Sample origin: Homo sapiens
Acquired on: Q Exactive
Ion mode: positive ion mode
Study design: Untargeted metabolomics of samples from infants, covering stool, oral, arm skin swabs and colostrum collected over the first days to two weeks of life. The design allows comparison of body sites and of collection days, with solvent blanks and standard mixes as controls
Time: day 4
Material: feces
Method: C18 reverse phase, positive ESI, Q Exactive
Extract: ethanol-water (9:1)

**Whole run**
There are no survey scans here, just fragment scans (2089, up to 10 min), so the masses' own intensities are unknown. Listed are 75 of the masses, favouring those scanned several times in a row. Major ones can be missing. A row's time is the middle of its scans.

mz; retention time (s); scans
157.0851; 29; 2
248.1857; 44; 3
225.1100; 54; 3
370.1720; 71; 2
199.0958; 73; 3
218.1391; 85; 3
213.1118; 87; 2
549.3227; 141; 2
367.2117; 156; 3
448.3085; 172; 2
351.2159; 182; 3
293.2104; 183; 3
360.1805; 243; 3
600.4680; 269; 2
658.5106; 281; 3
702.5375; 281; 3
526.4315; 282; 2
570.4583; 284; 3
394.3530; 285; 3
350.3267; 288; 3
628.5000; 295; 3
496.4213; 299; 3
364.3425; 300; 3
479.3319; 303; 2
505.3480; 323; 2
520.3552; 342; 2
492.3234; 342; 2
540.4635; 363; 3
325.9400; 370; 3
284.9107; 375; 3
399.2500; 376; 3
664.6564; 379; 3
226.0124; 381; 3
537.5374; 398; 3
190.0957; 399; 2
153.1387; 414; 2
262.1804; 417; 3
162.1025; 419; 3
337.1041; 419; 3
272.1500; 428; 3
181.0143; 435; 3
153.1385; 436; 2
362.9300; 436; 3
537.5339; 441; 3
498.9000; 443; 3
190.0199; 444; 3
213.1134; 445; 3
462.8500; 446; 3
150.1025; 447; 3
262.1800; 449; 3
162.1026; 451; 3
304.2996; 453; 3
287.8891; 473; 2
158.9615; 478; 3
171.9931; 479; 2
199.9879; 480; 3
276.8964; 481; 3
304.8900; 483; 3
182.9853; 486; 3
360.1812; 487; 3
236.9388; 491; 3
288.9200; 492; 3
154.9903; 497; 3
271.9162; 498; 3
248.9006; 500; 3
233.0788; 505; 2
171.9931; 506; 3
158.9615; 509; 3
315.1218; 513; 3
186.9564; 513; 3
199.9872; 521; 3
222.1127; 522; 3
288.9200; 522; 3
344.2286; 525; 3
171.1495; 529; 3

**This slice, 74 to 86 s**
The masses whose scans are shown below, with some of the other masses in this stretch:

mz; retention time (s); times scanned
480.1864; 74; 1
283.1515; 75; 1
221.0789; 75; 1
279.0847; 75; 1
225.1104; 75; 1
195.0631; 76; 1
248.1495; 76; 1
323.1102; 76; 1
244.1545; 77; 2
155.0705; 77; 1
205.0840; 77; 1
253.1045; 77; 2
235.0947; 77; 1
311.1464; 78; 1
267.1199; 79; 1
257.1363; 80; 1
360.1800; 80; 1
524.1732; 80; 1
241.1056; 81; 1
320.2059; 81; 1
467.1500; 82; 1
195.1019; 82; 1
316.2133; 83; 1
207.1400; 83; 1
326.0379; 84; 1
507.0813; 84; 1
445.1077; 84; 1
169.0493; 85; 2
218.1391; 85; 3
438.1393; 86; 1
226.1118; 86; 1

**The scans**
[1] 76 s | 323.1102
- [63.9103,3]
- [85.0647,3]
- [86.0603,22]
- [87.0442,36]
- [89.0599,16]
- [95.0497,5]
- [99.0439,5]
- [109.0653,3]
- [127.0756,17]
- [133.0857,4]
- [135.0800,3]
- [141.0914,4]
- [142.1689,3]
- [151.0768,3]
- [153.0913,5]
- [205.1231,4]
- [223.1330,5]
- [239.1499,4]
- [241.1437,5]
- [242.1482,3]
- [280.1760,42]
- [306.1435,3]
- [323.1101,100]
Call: Fragments with one fitting formula: 109.0653 C7H9O+, 95.0497 C6H7O+, 89.0599 C4H9O2+, 87.0442 C4H7O2+, 86.0603 C4H8NO+.

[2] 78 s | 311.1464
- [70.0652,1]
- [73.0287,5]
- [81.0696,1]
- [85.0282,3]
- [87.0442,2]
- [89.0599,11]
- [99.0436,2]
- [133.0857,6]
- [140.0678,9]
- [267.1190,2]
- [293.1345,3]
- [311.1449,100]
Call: Fragments with one fitting formula: 89.0599 C4H9O2+, 87.0442 C4H7O2+, 85.0282 C4H5O2+, 81.0696 C6H9+, 73.0287 C3H5O2+, 70.0652 C4H8N+.

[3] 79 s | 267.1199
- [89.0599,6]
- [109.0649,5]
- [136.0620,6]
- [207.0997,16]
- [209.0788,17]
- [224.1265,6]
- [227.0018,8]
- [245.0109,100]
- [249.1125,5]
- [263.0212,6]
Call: Losses from the precursor: C2H4O2 to 207.0997. Fragments with one fitting formula: 89.0599 C4H9O2+.

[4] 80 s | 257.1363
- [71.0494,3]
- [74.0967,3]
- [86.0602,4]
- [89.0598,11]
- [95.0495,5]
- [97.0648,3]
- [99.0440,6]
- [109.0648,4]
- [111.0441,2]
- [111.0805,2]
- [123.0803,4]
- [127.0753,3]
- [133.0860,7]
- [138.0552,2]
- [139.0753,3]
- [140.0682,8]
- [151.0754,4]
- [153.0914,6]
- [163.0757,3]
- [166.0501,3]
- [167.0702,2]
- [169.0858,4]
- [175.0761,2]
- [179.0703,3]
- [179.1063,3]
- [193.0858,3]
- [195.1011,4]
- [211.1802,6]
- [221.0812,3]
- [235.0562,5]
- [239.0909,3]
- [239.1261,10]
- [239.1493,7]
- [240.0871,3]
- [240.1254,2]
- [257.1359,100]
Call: Losses from the precursor: H2O to 239.1261. Fragments with one fitting formula: 89.0598 C4H9O2+, 86.0602 C4H8NO+, 74.0967 C4H12N+.

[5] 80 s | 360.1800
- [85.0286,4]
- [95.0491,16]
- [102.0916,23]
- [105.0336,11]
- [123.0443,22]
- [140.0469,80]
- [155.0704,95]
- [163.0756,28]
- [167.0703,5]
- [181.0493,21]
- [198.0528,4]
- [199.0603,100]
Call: Ion formula probably C20H26NO5+.
Assigned peaks: 199.0603 = C9H11O5+; 181.0493 = C9H9O4+; 167.0703 = C9H11O3+; 163.0756 = C10H11O2+; 155.0704 = C8H11O3+; 140.0469 = C7H8O3+•; 123.0443 = C7H7O2+; 105.0336 = C7H5O+; 95.0491 = C6H7O+; 85.0286 = C4H5O2+

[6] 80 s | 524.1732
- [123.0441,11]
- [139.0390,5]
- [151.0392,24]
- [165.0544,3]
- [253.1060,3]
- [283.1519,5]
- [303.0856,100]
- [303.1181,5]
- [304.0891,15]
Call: Ion formula probably C24H30NO12+. This scan alone may not settle the call.
Assigned peaks: 303.0856 = C16H15O6+; 151.0392 = C8H7O3+; 139.0390 = C7H7O3+; 123.0441 = C7H7O2+

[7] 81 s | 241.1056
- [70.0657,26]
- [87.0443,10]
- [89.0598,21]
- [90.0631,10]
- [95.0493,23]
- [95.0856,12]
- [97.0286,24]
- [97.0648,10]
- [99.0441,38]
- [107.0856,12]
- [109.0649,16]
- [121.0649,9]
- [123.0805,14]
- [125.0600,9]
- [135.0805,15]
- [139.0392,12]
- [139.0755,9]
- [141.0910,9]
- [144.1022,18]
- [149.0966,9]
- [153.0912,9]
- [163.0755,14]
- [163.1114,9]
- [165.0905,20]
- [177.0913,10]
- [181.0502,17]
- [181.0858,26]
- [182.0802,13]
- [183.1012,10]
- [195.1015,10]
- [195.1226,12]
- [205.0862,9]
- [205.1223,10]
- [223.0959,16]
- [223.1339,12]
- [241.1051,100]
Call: Losses from the precursor: H2O to 223.0959. Fragments with one fitting formula: 149.0966 C10H13O+, 107.0856 C8H11+, 95.0856 C7H11+, 89.0598 C4H9O2+, 87.0443 C4H7O2+, 70.0657 C4H8N+.

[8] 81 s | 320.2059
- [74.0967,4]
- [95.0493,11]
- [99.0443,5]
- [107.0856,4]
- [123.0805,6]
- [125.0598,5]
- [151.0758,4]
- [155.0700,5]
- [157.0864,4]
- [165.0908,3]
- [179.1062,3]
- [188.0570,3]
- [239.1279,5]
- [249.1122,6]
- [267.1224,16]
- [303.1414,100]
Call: Ion formula probably C15H30NO6+. This scan alone may not settle the call. Much of the strong signal is not assigned to this ion.

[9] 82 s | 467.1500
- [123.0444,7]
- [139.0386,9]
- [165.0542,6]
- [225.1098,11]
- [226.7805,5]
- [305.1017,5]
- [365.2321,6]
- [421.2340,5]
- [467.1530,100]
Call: Ion formula probably C20H28NaO11+. This scan alone may not settle the call.
Assigned peaks: 467.1530 = precursor; 225.1098 = C10H18NaO4+; 165.0542 = C9H9O3+; 139.0386 = C7H7O3+; 123.0444 = C7H7O2+
Structure candidates for C20H28O11 [M+Na]+, most likely first: C=CC1C(OC2OC(CO)C(O)C(O)C2O)OC=C(C(=O)OC)C1C=CCC(=O)OC 13%; something else 87%

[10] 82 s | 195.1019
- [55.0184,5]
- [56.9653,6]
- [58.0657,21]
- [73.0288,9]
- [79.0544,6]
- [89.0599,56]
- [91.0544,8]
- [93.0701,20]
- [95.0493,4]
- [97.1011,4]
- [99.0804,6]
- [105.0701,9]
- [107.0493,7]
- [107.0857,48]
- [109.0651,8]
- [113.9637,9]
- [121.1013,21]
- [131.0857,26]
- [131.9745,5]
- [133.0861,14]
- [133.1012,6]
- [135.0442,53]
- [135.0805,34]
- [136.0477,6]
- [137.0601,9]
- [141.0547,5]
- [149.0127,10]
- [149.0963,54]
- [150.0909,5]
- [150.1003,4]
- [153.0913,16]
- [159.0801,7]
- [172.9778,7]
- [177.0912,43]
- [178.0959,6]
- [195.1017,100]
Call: Likely formula C11H14O3 ([M+H]+, ion C11H15O3+).
Assigned peaks: 195.1017 = precursor; 177.0912 = C11H13O2+; 159.0801 = C11H11O+; 153.0913 = C9H13O2+; 149.0963 = C10H13O+; 141.0547 = C7H9O3+; 137.0601 = C8H9O2+; 135.0805 = C9H11O+; 135.0442 = C8H7O2+; 133.1012 = C10H13+; 131.0857 = C10H11+; 109.0651 = C7H9O+; 107.0857 = C8H11+; 107.0493 = C7H7O+; 105.0701 = C8H9+; 99.0804 = C6H11O+; 97.1011 = C7H13+; 95.0493 = C6H7O+; 93.0701 = C7H9+; 91.0544 = C7H7+; 79.0544 = C6H7+; 73.0288 = C3H5O2+; 55.0184 = C3H3O+

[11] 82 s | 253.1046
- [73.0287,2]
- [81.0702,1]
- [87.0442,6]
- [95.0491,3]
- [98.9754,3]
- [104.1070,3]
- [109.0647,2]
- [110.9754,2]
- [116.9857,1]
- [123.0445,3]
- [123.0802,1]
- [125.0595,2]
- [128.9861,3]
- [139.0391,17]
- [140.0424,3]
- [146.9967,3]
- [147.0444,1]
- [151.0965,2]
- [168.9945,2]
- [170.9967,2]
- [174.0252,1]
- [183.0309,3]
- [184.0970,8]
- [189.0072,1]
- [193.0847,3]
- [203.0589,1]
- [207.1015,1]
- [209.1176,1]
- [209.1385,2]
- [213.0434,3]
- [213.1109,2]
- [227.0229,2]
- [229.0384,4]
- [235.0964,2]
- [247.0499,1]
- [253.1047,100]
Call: Likely formula C11H18O5 ([M+Na]+, ion C11H18NaO5+).

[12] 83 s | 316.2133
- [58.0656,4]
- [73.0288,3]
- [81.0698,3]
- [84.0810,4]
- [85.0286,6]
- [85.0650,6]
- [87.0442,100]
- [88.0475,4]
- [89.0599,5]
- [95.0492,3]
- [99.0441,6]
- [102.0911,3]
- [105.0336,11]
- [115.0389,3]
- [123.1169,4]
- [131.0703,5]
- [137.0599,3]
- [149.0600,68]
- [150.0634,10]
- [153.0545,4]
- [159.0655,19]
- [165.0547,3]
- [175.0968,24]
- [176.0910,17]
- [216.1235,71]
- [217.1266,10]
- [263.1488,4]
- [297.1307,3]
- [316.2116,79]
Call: Likely formula C16H29NO5 ([M+H]+, ion C16H30NO5+). This scan alone may not settle the call.
Assigned peaks: 316.2116 = precursor; 216.1235 = C10H18NO4+; 176.0910 = C7H14NO4+; 175.0968 = C8H15O4+; 159.0655 = C7H11O4+; 149.0600 = C9H9O2+; 131.0703 = C6H11O3+; 123.1169 = C9H15+; 105.0336 = C7H5O+; 99.0441 = C5H7O2+; 89.0599 = C4H9O2+; 87.0442 = C4H7O2+; 85.0650 = C5H9O+; 85.0286 = C4H5O2+; 84.0810 = C5H10N+
Structure candidates for C16H29NO5 [M+H]+, most likely first: COC(=O)CCC(=O)OCCN1C(C)(C)CC(O)CC1(C)C 40%; C=C(CC(=O)OC)OOCCN1C(C)(C)CC(O)CC1(C)C 5%; COC(=O)CCC(=O)OCCN1C(C)(C)CCC(O)C1(C)C 3%; something else 52%

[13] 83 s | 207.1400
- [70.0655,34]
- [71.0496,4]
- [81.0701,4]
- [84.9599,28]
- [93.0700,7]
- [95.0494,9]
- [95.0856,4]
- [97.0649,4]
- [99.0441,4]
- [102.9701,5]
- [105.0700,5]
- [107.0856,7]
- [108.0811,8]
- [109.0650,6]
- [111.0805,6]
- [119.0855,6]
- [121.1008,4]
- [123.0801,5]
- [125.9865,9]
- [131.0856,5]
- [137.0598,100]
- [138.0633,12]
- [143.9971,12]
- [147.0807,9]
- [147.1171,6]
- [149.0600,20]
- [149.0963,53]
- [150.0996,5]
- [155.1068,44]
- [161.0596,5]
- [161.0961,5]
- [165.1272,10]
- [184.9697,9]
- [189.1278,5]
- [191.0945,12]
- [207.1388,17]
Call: Fragments with one fitting formula: 147.1171 C11H15+, 107.0856 C8H11+, 105.0700 C8H9+, 93.0700 C7H9+.

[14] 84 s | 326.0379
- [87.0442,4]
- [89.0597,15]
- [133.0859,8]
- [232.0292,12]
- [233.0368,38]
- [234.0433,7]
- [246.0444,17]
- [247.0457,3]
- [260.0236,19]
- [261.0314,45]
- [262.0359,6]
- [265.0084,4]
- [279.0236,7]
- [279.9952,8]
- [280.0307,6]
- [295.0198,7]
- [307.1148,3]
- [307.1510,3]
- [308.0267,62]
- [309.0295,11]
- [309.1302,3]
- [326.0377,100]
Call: [M+H]+ of C11H11N5O3S2, probably Urothion, CSc1c(C(O)CO)sc2nc3nc(N)[nH]c(=O)c3nc12. Class: Pteridines and derivatives.
Assigned peaks: 326.0377 = precursor; 308.0267 = C11H10N5O2S2+; 295.0198 = C10H9N5O2S2+•; 280.0307 = C10H10N5OS2+; 279.9952 = C9H6N5O2S2+; 279.0236 = C10H9N5OS2+•; 261.0314 = C10H7N5O2S+•; 260.0236 = C10H6N5O2S+; 246.0444 = C10H8N5OS+; 234.0433 = C9H8N5OS+; 232.0292 = C9H6N5OS+; 87.0442 = C4H7O2+
Structure candidates for C11H11N5O3S2 [M+H]+, most likely first: Urothion, CSc1c(C(O)CO)sc2nc3nc(N)[nH]c(=O)c3nc12 75%; something else 25%

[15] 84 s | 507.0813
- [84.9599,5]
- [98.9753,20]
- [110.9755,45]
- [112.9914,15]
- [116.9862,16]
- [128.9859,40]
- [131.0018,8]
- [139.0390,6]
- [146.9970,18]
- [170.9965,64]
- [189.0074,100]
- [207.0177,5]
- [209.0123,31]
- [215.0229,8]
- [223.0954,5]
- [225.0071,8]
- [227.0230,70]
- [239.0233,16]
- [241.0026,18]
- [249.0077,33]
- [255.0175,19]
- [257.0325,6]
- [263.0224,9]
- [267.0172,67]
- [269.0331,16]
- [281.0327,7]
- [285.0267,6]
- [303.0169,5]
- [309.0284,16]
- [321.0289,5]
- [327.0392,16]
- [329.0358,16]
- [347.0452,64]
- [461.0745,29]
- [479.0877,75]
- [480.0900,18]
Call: Likely metal adduct ion.

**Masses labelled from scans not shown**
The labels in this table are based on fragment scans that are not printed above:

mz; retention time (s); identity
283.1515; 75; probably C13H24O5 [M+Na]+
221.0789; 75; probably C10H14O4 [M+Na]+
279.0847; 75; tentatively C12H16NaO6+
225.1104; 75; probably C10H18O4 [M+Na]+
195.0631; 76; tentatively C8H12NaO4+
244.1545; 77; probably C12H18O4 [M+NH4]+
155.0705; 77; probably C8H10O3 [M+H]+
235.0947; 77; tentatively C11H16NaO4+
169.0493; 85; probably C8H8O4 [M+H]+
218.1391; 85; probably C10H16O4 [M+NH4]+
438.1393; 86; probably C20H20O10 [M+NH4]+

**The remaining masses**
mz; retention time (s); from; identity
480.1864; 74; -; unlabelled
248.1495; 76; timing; probably [M+NH4]+ of the molecule that gives 253.1045 (C11H18O5)
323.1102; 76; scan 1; unlabelled
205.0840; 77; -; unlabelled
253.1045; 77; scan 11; probably C11H18O5 [M+Na]+
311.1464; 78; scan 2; unlabelled
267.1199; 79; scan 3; unlabelled
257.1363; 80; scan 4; unlabelled
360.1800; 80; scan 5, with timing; tentatively C20H26NO5+, though it may just be [M+2Na-H]+ of the molecule that gives 316.2133 (C16H29NO5)
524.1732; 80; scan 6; tentatively C24H30NO12+
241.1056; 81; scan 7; unlabelled
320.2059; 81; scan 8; tentatively C15H30NO6+ (the spectrum may be mixed)
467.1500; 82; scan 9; tentatively C20H28NaO11+
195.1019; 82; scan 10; probably C11H14O3 [M+H]+
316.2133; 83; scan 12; probably C16H29NO5 [M+H]+
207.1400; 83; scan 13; unlabelled
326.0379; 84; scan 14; likely Urothion, C11H11N5O3S2 [M+H]+
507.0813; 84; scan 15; probably a metal adduct ion
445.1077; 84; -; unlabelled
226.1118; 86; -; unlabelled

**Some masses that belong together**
- At 77 s, 2 masses probably come from one molecule, C11H18O5: 253.1045 [M+Na]+ and 248.1495 [M+NH4]+.